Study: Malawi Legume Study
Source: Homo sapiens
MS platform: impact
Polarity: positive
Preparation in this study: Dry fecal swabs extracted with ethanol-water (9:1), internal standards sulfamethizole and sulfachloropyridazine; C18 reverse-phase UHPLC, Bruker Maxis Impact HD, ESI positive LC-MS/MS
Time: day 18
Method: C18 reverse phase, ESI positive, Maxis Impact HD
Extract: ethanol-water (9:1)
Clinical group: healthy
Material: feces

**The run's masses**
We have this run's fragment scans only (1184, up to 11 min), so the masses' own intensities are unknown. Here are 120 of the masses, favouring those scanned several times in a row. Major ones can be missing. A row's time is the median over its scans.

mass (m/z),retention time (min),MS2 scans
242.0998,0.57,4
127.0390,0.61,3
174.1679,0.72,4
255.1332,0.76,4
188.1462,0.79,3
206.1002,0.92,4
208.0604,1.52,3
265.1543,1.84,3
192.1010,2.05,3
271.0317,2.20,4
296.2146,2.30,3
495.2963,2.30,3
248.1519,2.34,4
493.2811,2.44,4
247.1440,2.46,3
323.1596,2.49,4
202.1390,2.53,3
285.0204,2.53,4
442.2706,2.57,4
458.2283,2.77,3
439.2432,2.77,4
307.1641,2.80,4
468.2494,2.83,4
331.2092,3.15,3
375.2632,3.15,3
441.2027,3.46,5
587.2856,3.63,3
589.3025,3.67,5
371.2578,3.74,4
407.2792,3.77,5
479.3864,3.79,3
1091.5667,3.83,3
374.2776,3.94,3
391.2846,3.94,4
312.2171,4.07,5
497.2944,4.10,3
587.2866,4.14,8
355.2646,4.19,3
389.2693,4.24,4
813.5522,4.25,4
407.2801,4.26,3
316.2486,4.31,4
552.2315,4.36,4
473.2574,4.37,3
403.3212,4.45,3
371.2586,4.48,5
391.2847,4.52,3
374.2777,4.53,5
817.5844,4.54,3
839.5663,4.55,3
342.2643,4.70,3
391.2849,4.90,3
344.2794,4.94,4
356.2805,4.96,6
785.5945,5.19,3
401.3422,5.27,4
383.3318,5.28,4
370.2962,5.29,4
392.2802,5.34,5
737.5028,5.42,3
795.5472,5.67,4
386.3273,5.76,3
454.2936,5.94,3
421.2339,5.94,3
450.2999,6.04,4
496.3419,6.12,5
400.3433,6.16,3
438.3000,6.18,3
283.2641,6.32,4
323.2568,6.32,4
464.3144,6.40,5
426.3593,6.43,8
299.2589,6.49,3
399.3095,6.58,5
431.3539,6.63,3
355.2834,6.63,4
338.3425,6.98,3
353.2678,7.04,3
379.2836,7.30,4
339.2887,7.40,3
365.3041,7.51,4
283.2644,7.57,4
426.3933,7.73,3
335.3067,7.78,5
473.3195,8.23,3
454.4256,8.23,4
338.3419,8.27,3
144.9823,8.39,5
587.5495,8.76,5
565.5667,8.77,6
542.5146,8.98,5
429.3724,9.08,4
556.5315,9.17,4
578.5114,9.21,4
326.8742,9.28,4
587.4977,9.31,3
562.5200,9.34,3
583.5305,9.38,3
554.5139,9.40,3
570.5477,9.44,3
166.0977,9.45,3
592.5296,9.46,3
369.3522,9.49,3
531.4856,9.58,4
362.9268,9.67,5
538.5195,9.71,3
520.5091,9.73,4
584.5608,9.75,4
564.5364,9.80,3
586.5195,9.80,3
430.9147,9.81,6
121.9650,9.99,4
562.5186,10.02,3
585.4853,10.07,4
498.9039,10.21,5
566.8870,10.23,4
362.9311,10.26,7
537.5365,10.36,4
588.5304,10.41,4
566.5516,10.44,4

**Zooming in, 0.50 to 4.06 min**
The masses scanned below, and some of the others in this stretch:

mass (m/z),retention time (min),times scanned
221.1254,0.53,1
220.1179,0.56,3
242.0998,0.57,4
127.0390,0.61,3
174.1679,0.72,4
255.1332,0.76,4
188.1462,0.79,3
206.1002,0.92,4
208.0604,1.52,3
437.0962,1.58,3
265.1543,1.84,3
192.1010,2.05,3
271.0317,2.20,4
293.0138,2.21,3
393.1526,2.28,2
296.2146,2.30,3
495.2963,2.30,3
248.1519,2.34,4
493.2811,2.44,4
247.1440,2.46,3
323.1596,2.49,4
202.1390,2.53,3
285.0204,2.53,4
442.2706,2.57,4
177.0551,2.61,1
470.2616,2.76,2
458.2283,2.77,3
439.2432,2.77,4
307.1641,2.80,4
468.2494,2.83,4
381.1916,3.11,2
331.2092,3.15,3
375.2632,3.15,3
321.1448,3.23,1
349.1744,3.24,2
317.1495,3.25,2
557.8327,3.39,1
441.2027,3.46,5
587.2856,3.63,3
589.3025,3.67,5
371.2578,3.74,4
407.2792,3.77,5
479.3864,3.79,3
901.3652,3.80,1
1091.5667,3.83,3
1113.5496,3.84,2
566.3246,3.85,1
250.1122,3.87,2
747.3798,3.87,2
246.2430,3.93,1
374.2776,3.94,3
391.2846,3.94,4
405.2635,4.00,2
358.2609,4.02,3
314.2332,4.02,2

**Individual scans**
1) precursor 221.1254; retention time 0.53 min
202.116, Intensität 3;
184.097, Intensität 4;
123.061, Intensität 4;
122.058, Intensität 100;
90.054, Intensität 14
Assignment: The ion is C10H18N2NaO2+.
Peak assignments:
  90.054 C3H8NO2+
  122.058 C5H9NNaO+

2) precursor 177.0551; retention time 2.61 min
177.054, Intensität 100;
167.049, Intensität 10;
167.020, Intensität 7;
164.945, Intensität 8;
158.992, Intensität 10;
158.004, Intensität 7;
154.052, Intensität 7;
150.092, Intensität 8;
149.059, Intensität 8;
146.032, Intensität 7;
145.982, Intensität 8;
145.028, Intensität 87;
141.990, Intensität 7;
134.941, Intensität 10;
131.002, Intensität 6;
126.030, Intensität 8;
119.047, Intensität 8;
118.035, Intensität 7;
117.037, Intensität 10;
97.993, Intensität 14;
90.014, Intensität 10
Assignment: Ion formula probably C10H9O3+. May be an in-source fragment.
Peak assignments:
  145.028 C9H5O2+
  149.059 C9H9O2+
  177.054 C10H9O3+ (precursor)

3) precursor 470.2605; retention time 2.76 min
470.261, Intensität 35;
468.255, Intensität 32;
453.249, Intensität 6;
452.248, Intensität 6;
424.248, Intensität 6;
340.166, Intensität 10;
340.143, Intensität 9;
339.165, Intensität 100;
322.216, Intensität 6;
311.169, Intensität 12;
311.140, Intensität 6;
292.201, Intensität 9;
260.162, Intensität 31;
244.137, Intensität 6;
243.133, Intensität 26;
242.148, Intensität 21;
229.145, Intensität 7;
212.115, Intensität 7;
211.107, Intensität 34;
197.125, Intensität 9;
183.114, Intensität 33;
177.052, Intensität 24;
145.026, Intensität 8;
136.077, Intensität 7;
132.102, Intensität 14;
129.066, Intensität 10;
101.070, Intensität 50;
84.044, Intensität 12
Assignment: Likely formula C21H35N5O7 ([M+H]+, ion C21H36N5O7+).
Peak assignments:
  84.044 C4H6NO+
  101.070 C4H9N2O+
  129.066 C5H9N2O2+
  132.102 C6H14NO2+
  136.077 C8H10NO+
  177.052 C8H7N3O2+•
  197.125 C5H17N4O4+
  211.107 C10H15N2O3+
  212.115 C8H14N5O2+
  243.133 C11H19N2O4+
  292.201 C16H26N3O2+
  311.140 C18H19N2O3+
  339.165 C15H23N4O5+
Chance of each structure for C21H35N5O7 [M+H]+:
  CC(C)CC(NC(=O)C(CCC(N)=O)NC(=O)C(NC(=O)C1CCC(=O)N1)C(C)C)C(=O)O (in silico), p=12%
  CCC(C)C(NC(=O)C(CCC(N)=O)NC(=O)C(NC(=O)C1CCC(=O)N1)C(C)C)C(=O)O (in silico), p=7%
  none of these, p=81%

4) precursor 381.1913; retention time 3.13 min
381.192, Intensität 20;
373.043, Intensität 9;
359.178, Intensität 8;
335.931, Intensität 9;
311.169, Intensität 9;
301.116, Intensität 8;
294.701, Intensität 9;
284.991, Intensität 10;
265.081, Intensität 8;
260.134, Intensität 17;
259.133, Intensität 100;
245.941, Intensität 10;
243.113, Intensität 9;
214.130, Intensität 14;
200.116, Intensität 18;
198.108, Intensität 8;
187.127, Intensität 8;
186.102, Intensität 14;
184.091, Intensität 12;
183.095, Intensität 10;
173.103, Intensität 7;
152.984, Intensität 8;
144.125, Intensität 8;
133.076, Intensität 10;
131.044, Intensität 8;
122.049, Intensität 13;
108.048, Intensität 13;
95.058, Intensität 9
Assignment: Ion formula probably C20H29O7+.

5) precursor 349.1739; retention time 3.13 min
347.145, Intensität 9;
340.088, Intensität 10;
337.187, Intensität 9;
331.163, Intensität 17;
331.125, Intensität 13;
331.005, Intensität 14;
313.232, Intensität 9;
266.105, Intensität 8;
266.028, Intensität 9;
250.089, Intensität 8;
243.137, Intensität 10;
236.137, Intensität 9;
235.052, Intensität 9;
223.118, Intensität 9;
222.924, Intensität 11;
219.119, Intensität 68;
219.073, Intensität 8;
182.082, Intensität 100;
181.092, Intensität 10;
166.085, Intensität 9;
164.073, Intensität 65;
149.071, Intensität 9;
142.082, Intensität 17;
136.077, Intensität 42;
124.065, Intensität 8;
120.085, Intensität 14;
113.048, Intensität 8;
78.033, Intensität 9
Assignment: Losses from the precursor: H2O to 331.163. Low-mass fragments fit 78.033 C5H4N+. No confident formula. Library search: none.

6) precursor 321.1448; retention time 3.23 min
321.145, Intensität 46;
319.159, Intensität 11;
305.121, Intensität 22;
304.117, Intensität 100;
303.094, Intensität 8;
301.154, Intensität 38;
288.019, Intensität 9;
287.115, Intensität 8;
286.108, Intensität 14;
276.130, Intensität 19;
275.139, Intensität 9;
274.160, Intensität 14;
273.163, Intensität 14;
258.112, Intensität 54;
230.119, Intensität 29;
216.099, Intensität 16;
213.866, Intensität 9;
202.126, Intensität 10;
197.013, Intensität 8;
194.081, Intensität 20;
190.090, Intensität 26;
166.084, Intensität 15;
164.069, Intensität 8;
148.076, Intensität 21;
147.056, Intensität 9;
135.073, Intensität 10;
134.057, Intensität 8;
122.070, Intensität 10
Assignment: The ion is C16H21N2O5+.
Peak assignments:
  147.056 C8H7N2O+
  148.076 C9H10NO+
  194.081 C10H12NO3+
  230.119 C14H16NO2+
  258.112 C15H16NO3+
  275.139 C15H19N2O3+
  286.108 C16H16NO4+
  304.117 C16H18NO5+
  321.145 C16H21N2O5+ (precursor)

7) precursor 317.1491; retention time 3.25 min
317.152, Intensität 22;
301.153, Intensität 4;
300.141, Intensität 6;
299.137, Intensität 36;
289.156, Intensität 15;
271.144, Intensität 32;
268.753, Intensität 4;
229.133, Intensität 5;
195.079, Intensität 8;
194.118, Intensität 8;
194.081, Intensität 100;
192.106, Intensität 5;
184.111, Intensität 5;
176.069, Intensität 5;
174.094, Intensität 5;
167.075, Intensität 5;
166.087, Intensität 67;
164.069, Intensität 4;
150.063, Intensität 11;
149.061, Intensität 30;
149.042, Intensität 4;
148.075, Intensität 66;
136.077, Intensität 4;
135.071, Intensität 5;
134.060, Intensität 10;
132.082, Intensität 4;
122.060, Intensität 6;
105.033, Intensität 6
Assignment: The ion is C17H21N2O4+.
Peak assignments:
  122.060 C7H8NO+
  134.060 C8H8NO+
  136.077 C8H10NO+
  148.075 C9H10NO+
  149.061 C9H9O2+
  166.087 C9H12NO2+
  184.111 C13H14N+
  194.081 C10H12NO3+
  194.118 C11H16NO2+
  229.133 C14H17N2O+
  271.144 C16H19N2O2+
  289.156 C16H21N2O3+
  317.152 C17H21N2O4+ (precursor)

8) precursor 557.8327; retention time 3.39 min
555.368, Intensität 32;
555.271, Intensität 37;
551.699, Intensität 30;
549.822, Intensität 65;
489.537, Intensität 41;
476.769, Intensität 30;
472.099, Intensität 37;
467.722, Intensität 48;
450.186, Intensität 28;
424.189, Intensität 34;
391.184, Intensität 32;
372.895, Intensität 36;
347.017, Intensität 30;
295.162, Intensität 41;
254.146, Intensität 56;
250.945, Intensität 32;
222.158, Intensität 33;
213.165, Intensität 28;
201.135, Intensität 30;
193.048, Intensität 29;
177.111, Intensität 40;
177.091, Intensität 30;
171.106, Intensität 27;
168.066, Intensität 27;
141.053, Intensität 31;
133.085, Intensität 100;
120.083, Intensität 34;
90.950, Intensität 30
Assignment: Low-mass fragments fit 168.066 C8H10NO3+. No confident formula. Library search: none.

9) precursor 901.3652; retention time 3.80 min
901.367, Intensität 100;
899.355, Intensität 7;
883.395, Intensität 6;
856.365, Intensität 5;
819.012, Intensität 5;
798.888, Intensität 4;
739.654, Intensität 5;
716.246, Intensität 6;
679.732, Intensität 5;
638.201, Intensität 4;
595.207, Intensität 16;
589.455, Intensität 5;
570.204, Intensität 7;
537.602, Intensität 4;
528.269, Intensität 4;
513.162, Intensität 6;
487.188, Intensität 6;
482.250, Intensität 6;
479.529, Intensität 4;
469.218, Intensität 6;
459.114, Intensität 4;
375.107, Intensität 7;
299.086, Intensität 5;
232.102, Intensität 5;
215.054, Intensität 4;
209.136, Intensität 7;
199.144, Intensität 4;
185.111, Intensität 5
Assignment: Ion formula probably C48H54N4NaO12+. Another ion of the same compound would help confirm this.
Peak assignments:
  199.144 C10H19N2O2+
  215.054 C8H8N4NaO2+
  856.365 C47H53N4NaO10+•
  901.367 C48H54N4NaO12+ (precursor)

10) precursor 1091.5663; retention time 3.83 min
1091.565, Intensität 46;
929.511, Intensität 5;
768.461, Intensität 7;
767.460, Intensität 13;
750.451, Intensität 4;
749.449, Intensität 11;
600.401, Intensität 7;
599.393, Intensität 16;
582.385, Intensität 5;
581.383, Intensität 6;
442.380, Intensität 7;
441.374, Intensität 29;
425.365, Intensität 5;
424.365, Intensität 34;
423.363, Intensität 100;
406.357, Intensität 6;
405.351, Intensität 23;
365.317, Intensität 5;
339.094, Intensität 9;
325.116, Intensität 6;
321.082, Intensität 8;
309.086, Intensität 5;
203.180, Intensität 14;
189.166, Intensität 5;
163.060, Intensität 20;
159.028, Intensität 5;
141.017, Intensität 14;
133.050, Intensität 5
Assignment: Likely formula C53H86O23 ([M+H]+, ion C53H87O23+).
Peak assignments:
  133.050 C5H9O4+
  163.060 C6H11O5+
  203.180 C15H23+
  321.082 C12H17O10+
  339.094 C12H19O11+
  405.351 C30H45+
  423.363 C30H47O+
  441.374 C30H49O2+
  749.449 C41H65O12+
  767.460 C41H67O13+
  929.511 C47H77O18+
  1091.565 C53H87O23+ (precursor)
Chance of each structure for C53H86O23 [M+H]+:
  CC1(C)CC(OC2OCC(O)C(O)C2O)C2(C)CCC3(C)C(=CCC4C5(C)CCC(OC6OC(C(=O)O)C(O)C(O)C6OC6OC(CO)C(O)C(O)C6OC6OC(CO)C(O)C(O)C6O)C(C)(CO)C5CCC43C)C2C1 (in silico), p=9%
  CC1(C)CC2C3=CCC4C5(C)CCC(OC6OC(C(=O)O)C(O)C(O)C6OC6OC(CO)C(O)C(O)C6OC6OC(CO)C(O)C(O)C6O)C(C)(CO)C5CCC4(C)C3(C)CCC2(C)CC1OC1OCC(O)C(O)C1O, p=8%
  none of these, p=83%

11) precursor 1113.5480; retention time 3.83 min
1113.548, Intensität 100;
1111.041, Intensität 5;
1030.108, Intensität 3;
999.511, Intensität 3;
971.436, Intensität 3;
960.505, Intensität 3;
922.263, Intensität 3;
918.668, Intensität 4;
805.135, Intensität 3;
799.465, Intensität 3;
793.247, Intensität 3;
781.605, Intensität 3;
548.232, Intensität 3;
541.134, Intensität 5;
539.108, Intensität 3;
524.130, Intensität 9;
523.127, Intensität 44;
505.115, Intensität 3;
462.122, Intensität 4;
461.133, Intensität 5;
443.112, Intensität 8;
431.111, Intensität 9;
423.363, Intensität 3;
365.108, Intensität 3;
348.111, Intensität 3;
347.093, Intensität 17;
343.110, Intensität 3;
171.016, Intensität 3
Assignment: Elutes with scan 10, and the two masses fit one molecule, C53H86O23, as [M+H]+ there and [M+Na]+ here. So this ion is probably C53H86NaO23+.

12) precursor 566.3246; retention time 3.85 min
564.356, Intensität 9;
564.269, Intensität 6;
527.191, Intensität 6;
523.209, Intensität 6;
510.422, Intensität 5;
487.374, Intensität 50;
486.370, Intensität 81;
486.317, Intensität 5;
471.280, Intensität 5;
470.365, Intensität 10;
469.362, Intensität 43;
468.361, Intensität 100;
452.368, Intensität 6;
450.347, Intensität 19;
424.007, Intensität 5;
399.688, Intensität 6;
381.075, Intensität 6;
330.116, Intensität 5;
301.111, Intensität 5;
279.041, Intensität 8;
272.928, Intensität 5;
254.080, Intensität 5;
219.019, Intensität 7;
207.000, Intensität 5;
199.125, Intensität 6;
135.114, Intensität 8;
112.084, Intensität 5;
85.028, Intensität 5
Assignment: Likely formula C29H47N3O6S ([M+H]+, ion C29H48N3O6S+).
Peak assignments:
  85.028 C4H5O2+
  254.080 C7H16N3O5S+
  301.111 C14H21O5S+
  450.347 C26H46N2O4+•
  468.361 C29H46N3O2+
  486.317 C28H44N3O2S+
  486.370 C29H48N3O3+
Chance of each structure for C29H47N3O6S [M+H]+:
  CC(CCC(=O)NCCc1cnc[nH]1)C1CCC2C3C(O)CC4CC(OS(=O)(=O)O)CCC4(C)C3CCC12C (in silico), p=7%
  CC(CCC(=O)NCCc1cnc[nH]1)C1CCC2C3CCC4CC(OS(=O)(=O)O)CCC4(C)C3CC(O)C12C (in silico), p=6%
  CC(CCC(=O)NCCc1cnc[nH]1)C1CCC2C3C(OS(=O)(=O)O)CC4CC(O)CCC4(C)C3CCC12C (in silico), p=4%
  none of these, p=83%

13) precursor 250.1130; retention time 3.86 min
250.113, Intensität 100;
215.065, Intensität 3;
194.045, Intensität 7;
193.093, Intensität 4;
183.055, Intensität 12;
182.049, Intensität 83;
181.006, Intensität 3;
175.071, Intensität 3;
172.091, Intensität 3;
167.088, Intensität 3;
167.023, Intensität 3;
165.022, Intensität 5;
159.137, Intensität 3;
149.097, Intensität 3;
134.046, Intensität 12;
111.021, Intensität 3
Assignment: Likely formula C11H15N5S ([M+H]+, ion C11H16N5S+). This scan alone may not settle the call.
Peak assignments:
  134.046 C5H4N5+
  182.049 C6H8N5S+
  250.113 C11H16N5S+ (precursor)
Chance of each structure for C11H15N5S [M+H]+:
  N-(3-methylbut-2-enyl)-2-methylsulfanyl-7H-purin-6-amine, CSc1nc(NCC=C(C)C)c2[nH]cnc2n1, p=10%
  2-cyclopentylsulfanyl-9-methylpurin-6-amine, Cn1cnc2c(N)nc(SC3CCCC3)nc21, p=3%
  none of these, p=87%

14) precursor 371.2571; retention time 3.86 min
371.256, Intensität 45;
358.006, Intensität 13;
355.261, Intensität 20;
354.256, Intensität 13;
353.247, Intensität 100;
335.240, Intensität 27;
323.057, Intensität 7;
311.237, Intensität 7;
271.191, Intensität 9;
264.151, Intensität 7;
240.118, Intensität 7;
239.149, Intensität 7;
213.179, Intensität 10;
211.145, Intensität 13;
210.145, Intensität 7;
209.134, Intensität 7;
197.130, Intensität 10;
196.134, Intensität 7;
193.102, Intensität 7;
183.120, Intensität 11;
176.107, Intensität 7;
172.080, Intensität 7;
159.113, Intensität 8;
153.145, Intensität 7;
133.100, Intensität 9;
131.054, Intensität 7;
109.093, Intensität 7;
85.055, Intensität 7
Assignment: The ion is C24H35O3+. This scan alone may not settle the call.
Peak assignments:
  133.100 C10H13+
  193.102 C15H13+
  311.237 C22H31O+
  353.247 C24H33O2+
  354.256 C24H34O2+•
  371.256 C24H35O3+ (precursor)

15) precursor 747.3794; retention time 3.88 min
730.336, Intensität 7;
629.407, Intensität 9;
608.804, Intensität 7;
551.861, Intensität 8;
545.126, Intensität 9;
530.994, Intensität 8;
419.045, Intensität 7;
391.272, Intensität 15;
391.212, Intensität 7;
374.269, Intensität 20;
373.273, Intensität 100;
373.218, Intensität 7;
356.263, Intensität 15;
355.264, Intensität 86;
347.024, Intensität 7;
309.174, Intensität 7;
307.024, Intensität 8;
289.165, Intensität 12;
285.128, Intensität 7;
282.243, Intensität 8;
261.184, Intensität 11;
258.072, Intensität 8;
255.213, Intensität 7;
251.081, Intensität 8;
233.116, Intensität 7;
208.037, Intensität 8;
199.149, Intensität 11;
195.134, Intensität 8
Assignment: Likely formula C36H58O16 ([M+H]+, ion C36H59O16+). Likely class: Steroids and steroid derivatives.
Peak assignments:
  285.128 C21H17O+
  289.165 C14H25O6+
  347.024 C12H11O12+
  355.264 C24H35O2+
  373.218 C26H29O2+
  373.273 C24H37O3+
  391.212 C22H31O6+
  419.045 C15H15O14+

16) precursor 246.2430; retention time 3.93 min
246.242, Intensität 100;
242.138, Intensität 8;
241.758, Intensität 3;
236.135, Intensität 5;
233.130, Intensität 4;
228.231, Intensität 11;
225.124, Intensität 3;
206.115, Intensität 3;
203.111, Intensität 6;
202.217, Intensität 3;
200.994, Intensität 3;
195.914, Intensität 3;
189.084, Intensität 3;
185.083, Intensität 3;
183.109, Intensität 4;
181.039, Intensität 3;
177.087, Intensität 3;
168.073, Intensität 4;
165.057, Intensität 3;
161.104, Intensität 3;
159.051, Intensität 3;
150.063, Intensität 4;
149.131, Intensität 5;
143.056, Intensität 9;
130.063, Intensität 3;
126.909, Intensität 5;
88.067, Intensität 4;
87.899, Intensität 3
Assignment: The ion is C14H32NO2+.

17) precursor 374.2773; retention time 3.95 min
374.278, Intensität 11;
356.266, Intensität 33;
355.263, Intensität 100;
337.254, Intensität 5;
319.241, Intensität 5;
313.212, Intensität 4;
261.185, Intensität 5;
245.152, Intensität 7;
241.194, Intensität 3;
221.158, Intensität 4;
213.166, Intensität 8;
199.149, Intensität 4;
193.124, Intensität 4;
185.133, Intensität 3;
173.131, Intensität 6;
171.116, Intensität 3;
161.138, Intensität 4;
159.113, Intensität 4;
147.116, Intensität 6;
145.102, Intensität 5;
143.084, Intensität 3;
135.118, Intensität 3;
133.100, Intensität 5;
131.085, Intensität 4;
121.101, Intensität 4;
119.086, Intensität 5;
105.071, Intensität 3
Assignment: Low-mass fragments fit 147.116 C11H15+, 119.086 C9H11+. No confident formula. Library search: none.

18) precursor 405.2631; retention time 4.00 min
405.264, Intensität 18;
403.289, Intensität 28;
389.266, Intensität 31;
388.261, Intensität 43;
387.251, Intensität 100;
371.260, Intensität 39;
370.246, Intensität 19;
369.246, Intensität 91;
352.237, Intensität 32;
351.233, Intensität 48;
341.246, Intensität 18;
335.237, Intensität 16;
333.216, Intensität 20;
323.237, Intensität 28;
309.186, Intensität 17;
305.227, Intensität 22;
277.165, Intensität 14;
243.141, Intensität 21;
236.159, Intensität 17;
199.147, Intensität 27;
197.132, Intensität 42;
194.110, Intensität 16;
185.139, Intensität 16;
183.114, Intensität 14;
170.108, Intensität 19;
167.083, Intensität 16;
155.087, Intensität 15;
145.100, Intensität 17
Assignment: Likely formula C24H36O5 ([M+H]+, ion C24H37O5+).

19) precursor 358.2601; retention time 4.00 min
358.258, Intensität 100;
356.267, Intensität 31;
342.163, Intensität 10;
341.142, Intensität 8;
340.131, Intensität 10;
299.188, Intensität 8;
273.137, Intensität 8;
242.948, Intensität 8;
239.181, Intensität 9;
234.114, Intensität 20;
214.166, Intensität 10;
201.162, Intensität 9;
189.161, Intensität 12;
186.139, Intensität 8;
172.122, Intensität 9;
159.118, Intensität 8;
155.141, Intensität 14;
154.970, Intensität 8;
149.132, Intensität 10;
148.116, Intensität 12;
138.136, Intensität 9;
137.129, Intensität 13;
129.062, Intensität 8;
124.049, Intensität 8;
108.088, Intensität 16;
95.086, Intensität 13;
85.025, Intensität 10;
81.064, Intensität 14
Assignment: Ion formula probably C19H36NO5+. This scan alone may not settle the call.

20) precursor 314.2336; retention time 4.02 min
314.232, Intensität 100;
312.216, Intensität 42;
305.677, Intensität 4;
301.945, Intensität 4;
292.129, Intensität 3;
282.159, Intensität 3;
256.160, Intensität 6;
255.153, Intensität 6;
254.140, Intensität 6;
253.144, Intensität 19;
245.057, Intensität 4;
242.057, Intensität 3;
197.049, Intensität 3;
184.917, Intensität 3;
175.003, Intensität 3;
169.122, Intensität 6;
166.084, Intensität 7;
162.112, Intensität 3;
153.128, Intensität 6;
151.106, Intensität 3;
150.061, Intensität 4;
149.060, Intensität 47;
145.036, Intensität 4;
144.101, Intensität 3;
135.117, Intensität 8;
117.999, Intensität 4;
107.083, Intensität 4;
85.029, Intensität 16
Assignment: The ion is C17H32NO4+. This scan alone may not settle the call.

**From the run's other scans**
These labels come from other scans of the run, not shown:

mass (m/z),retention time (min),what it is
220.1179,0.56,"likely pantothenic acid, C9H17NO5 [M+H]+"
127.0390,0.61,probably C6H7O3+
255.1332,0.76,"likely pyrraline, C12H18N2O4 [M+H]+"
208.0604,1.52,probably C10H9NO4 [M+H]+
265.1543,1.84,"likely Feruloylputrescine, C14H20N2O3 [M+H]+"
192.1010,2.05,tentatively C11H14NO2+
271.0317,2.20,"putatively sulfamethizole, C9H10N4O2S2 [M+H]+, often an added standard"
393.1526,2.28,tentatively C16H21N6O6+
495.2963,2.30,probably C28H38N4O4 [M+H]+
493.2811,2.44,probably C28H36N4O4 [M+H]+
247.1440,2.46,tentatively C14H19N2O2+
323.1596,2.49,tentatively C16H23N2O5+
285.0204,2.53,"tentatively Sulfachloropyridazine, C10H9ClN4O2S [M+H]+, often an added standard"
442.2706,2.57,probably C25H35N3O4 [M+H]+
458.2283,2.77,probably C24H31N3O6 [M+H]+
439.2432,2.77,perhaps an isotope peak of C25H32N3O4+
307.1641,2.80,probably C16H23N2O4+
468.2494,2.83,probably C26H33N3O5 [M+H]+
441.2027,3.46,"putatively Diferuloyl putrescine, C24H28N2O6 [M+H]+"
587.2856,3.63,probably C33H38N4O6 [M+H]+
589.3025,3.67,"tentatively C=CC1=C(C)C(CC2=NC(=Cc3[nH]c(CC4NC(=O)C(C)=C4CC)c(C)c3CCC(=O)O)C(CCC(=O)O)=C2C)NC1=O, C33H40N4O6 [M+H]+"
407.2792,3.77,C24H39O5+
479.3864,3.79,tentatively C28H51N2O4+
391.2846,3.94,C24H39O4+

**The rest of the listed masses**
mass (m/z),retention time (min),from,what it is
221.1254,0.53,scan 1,C10H18N2NaO2+
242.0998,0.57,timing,probably [M+Na]+ of the molecule that gives 220.1179 (likely pantothenic acid)
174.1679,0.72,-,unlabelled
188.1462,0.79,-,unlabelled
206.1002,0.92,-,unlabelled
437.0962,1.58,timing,probably [2M+Na]+ of the molecule that gives 208.0604 (C10H9NO4)
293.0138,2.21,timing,"probably [M+Na]+ of the molecule that gives 271.0317 (putatively sulfamethizole), often an added standard"
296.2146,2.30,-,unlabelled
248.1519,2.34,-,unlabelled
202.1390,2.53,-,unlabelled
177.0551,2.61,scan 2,tentatively C10H9O3+
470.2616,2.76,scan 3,probably C21H35N5O7 [M+H]+
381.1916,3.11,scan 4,tentatively C20H29O7+
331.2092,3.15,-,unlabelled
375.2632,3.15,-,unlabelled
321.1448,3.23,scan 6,C16H21N2O5+
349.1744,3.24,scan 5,unlabelled
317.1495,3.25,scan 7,C17H21N2O4+
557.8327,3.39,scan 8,unlabelled
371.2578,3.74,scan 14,probably C24H35O3+
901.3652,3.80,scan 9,tentatively C48H54N4NaO12+
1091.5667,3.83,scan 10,probably C53H86O23 [M+H]+
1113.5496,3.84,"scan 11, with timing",probably [M+Na]+ of the molecule that gives 1091.5667 (C53H86O23)
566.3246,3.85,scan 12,probably C29H47N3O6S [M+H]+
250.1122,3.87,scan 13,probably C11H15N5S [M+H]+
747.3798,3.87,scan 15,probably C36H58O16 [M+H]+
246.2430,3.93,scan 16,probably C14H32NO2+
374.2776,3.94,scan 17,unlabelled
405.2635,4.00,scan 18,probably C24H36O5 [M+H]+
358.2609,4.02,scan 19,tentatively C19H36NO5+
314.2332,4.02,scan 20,probably C17H32NO4+

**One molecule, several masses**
- At 0.56 min, 2 masses probably come from one molecule, likely pantothenic acid (C9H17NO5): 220.1179 [M+H]+ and 242.0998 [M+Na]+.
- At 1.52 min, 2 masses probably come from one molecule, C10H9NO4: 208.0604 [M+H]+ and 437.0962 [2M+Na]+.
- At 2.20 min, 2 masses probably come from one molecule, putatively sulfamethizole (C9H10N4O2S2), often an added standard: 271.0317 [M+H]+ and 293.0138 [M+Na]+.
- At 3.83 min, 2 masses probably come from one molecule, C53H86O23: 1091.5667 [M+H]+ and 1113.5496 [M+Na]+.